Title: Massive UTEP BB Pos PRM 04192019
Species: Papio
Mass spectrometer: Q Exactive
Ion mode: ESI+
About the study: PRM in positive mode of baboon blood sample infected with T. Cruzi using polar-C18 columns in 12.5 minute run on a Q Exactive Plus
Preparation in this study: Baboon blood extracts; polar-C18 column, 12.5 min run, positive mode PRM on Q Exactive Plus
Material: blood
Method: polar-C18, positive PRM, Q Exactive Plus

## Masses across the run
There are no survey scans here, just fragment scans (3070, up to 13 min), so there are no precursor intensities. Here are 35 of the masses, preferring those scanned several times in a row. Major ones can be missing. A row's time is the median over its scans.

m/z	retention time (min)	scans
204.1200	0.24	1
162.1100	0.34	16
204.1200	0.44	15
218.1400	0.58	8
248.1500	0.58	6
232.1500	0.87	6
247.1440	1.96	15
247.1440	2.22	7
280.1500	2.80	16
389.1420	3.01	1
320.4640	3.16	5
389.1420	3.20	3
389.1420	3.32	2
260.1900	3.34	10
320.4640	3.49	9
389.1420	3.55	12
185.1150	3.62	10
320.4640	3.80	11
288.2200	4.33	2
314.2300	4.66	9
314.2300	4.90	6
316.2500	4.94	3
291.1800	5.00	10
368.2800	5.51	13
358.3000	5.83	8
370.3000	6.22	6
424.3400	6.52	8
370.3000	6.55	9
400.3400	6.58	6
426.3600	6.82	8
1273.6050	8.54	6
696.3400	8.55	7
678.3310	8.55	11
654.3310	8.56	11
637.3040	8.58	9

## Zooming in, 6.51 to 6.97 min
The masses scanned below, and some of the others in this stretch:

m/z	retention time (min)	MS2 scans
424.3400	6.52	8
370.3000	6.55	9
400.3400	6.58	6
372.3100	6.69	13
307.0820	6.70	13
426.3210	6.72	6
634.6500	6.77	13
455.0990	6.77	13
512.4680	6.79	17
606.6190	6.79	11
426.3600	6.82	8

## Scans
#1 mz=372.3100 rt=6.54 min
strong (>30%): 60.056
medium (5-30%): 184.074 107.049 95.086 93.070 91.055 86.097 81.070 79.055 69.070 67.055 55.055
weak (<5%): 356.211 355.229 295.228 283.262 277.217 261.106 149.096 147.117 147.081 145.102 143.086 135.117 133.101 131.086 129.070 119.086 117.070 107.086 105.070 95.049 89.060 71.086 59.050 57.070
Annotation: Best ion formula, uncertain: C21H42NO4+. This scan alone may not settle the call. Confidence 0.85.
Fragment ions: 295.228: C18H31O3+; 131.086: C10H11+; 129.070: C10H9+; 119.086: C9H11+; 107.049: C7H7O+; 95.086: C7H11+; 93.070: C7H9+; 91.055: C7H7+; 86.097: C5H12N+; 81.070: C6H9+; 79.055: C6H7+; 69.070: C5H9+; 67.055: C5H7+; 55.055: C4H7+

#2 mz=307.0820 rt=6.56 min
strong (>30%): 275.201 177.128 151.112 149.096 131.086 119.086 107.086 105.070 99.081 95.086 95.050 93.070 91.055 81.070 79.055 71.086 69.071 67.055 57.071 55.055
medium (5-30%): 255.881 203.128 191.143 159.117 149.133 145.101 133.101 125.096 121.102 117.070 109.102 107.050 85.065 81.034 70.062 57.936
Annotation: By mass alone: 159.117 C12H15+, 149.133 C11H17+, 133.101 C10H13+, 131.086 C10H11+, 121.102 C9H13+, 119.086 C9H11+, 117.070 C9H9+, 109.102 C8H13+, 107.086 C8H11+, 105.070 C8H9+, 95.086 C7H11+, 93.070 C7H9+, 91.055 C7H7+, 81.070 C6H9+, 79.055 C6H7+, 71.086 C5H11+, 69.071 C5H9+, 67.055 C5H7+, 57.071 C4H9+, 55.055 C4H7+.

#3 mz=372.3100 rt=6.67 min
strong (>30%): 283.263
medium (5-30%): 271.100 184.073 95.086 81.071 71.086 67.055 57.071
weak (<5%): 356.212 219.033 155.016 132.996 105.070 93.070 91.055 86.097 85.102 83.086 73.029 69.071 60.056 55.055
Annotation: Composition C21H42NO4+; not identified further. Confidence 0.98.
Fragment ions: 283.263: C18H35O2+ loss of C3H7NO2; 95.086: C7H11+; 81.071: C6H9+; 71.086: C5H11+; 69.071: C5H9+; 67.055: C5H7+; 57.071: C4H9+

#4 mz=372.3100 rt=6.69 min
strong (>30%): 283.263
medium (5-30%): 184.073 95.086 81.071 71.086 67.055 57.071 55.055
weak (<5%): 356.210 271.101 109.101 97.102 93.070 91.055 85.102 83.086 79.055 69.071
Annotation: Composition C21H42NO4+; not identified further. Confidence 0.98.
Fragment ions: 283.263: C18H35O2+ loss of C3H7NO2; 95.086: C7H11+; 93.070: C7H9+; 81.071: C6H9+; 71.086: C5H11+; 69.071: C5H9+; 67.055: C5H7+; 57.071: C4H9+; 55.055: C4H7+

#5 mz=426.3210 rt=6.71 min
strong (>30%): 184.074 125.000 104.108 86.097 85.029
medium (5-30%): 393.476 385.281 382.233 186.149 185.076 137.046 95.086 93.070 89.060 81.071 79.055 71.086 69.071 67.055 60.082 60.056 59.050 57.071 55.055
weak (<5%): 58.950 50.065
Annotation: CAR 17:2;O, C24H43NO5, [M+H]+; acylcarnitine by its class-specific fragments.
Fragment ions: 186.149: C10H20NO2+; 137.046: C4H9O5+; 104.108: C5H14NO+; 95.086: C7H11+; 93.070: C7H9+; 86.097: C5H12N+; 85.029: C4H5O2+; 81.071: C6H9+; 79.055: C6H7+; 71.086: C5H11+; 69.071: C5H9+; 67.055: C5H7+; 60.082: C3H10N+; 59.050: C3H7O+; 57.071: C4H9+; 55.055: C4H7+

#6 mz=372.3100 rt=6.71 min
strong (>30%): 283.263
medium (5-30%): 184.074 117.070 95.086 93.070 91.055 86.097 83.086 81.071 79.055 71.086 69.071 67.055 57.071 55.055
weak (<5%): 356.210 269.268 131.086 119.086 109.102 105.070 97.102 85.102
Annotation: Composition C21H42NO4+; not identified further. Confidence 0.98.
Fragment ions: 283.263: C18H35O2+ loss of C3H7NO2; 117.070: C9H9+; 95.086: C7H11+; 93.070: C7H9+; 91.055: C7H7+; 86.097: C5H12N+; 83.086: C6H11+; 81.071: C6H9+; 79.055: C6H7+; 71.086: C5H11+; 69.071: C5H9+; 67.055: C5H7+; 57.071: C4H9+; 55.055: C4H7+

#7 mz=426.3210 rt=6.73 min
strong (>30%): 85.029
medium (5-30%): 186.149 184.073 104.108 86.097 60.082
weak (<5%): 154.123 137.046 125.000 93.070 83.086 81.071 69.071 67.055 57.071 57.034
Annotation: [M+H]+ of CAR 17:2;O, C24H43NO5 (rule-based lipid annotation).
Fragment ions: 186.149: C10H20NO2+; 104.108: C5H14NO+; 86.097: C5H12N+; 85.029: C4H5O2+; 60.082: C3H10N+; 57.071: C4H9+

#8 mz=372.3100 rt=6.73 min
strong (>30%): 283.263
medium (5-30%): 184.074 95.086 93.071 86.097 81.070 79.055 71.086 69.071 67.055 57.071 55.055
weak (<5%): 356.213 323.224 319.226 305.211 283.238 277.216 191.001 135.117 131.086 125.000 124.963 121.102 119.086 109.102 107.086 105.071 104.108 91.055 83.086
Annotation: Composition C21H42NO4+; not identified further. Confidence 0.98.
Fragment ions: 283.263: C18H35O2+ loss of C3H7NO2; 131.086: C10H11+; 95.086: C7H11+; 93.071: C7H9+; 91.055: C7H7+; 86.097: C5H12N+; 81.070: C6H9+; 79.055: C6H7+; 71.086: C5H11+; 69.071: C5H9+; 67.055: C5H7+; 57.071: C4H9+; 55.055: C4H7+

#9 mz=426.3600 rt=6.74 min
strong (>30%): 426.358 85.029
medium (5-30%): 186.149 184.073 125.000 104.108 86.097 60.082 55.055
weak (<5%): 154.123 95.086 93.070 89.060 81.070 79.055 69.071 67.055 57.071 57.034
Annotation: CAR 18:1, C25H47NO4, [M+H]+; acylcarnitine by its class-specific fragments.
Fragment ions: 426.358: C25H48NO4+ precursor; 186.149: C10H20NO2+; 104.108: C5H14NO+; 95.086: C7H11+; 86.097: C5H12N+; 85.029: C4H5O2+; 81.070: C6H9+; 69.071: C5H9+; 67.055: C5H7+; 60.082: C3H10N+; 57.071: C4H9+; 55.055: C4H7+

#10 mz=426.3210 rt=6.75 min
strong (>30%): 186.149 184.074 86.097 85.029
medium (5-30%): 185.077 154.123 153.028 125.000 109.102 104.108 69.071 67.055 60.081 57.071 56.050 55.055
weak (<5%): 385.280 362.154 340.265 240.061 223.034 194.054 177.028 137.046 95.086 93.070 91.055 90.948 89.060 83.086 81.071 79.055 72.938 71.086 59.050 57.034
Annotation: [M+H]+ of CAR 17:2;O, C24H43NO5 (rule-based lipid annotation).
Fragment ions: 186.149: C10H20NO2+; 154.123: C9H16NO+; 137.046: C4H9O5+; 109.102: C8H13+; 104.108: C5H14NO+; 95.086: C7H11+; 93.070: C7H9+; 86.097: C5H12N+; 85.029: C4H5O2+; 79.055: C6H7+; 71.086: C5H11+; 69.071: C5H9+; 67.055: C5H7+; 60.081: C3H10N+; 57.071: C4H9+; 57.034: C3H5O+; 56.050: C3H6N+; 55.055: C4H7+

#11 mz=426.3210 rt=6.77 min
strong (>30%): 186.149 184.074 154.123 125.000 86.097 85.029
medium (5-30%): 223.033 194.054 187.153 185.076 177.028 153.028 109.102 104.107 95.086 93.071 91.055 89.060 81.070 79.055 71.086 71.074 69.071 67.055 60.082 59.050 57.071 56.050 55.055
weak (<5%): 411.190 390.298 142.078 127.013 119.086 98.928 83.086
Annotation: Fragments are those of a acylcarnitine. Mass fits CAR 17:2;O, C24H43NO5, as [M+H]+.
Fragment ions: 390.298: C24H40NO3+ loss of 2 H2O; 186.149: C10H20NO2+; 154.123: C9H16NO+; 109.102: C8H13+; 104.107: C5H14NO+; 95.086: C7H11+; 93.071: C7H9+; 91.055: C7H7+; 86.097: C5H12N+; 85.029: C4H5O2+; 81.070: C6H9+; 79.055: C6H7+; 71.086: C5H11+; 69.071: C5H9+; 67.055: C5H7+; 60.082: C3H10N+; 59.050: C3H7O+; 57.071: C4H9+; 56.050: C3H6N+; 55.055: C4H7+

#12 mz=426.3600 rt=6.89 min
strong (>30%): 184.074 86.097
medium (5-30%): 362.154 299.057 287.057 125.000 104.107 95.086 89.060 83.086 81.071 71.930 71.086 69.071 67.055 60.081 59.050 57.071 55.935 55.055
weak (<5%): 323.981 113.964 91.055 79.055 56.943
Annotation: By mass alone: 104.107 C5H14NO+, 95.086 C7H11+, 89.060 C4H9O2+, 86.097 C5H12N+, 83.086 C6H11+, 81.071 C6H9+, 71.086 C5H11+, 69.071 C5H9+, 67.055 C5H7+, 60.081 C3H10N+, 59.050 C3H7O+, 57.071 C4H9+, 55.055 C4H7+.

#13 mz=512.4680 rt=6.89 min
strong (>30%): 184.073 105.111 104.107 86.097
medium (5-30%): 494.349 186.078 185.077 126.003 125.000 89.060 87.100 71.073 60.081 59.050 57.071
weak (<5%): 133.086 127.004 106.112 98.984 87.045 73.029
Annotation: By mass alone: 104.107 C5H14NO+, 89.060 C4H9O2+, 86.097 C5H12N+, 60.081 C3H10N+, 59.050 C3H7O+, 57.071 C4H9+.

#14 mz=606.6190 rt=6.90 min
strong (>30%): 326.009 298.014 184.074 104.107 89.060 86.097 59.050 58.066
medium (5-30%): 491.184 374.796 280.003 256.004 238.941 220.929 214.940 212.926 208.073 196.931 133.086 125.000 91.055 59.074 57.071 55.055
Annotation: By mass alone: 104.107 C5H14NO+, 91.055 C7H7+, 89.060 C4H9O2+, 86.097 C5H12N+, 59.050 C3H7O+, 58.066 C3H8N+, 57.071 C4H9+, 55.055 C4H7+.

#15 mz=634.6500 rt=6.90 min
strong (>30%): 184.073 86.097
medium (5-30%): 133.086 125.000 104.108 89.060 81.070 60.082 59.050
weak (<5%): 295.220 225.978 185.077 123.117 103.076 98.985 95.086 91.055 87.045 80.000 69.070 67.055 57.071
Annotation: By mass alone: 104.108 C5H14NO+, 89.060 C4H9O2+, 86.097 C5H12N+, 81.070 C6H9+, 60.082 C3H10N+, 59.050 C3H7O+.

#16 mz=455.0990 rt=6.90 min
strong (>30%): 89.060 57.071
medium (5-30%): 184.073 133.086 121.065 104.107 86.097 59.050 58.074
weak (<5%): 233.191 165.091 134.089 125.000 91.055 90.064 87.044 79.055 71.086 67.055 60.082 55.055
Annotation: By mass alone: 104.107 C5H14NO+, 89.060 C4H9O2+, 86.097 C5H12N+, 59.050 C3H7O+, 57.071 C4H9+.

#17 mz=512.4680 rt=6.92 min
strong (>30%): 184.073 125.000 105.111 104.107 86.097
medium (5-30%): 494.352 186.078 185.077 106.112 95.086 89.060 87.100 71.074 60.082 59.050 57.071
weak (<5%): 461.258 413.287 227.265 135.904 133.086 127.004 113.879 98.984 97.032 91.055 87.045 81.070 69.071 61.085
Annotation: By mass alone: 104.107 C5H14NO+, 95.086 C7H11+, 89.060 C4H9O2+, 86.097 C5H12N+, 60.082 C3H10N+, 59.050 C3H7O+, 57.071 C4H9+.

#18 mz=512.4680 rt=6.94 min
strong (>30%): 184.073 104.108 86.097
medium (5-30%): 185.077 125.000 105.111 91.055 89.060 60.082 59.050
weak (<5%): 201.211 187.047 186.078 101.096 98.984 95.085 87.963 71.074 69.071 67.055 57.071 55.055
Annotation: By mass alone: 104.108 C5H14NO+, 91.055 C7H7+, 89.060 C4H9O2+, 86.097 C5H12N+, 60.082 C3H10N+, 59.050 C3H7O+.

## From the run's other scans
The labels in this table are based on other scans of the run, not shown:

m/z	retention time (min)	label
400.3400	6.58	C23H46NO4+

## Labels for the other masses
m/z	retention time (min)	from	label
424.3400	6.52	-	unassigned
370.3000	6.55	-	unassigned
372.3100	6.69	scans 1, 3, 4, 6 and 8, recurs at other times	tentatively C21H42NO4+ (perhaps background, or a peak's tail)
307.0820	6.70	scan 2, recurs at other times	unassigned (perhaps background, or a peak's tail)
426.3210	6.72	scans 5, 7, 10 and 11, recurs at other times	CAR 17:2;O, C24H43NO5 [M+H]+ (perhaps background, or a peak's tail)
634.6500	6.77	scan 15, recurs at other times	unassigned (perhaps background, or a peak's tail)
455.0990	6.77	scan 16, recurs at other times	unassigned (perhaps background, or a peak's tail)
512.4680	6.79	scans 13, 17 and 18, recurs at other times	unassigned (perhaps background, or a peak's tail)
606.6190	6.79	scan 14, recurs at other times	unassigned (perhaps background, or a peak's tail)
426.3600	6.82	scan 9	CAR 18:1, C25H47NO4 [M+H]+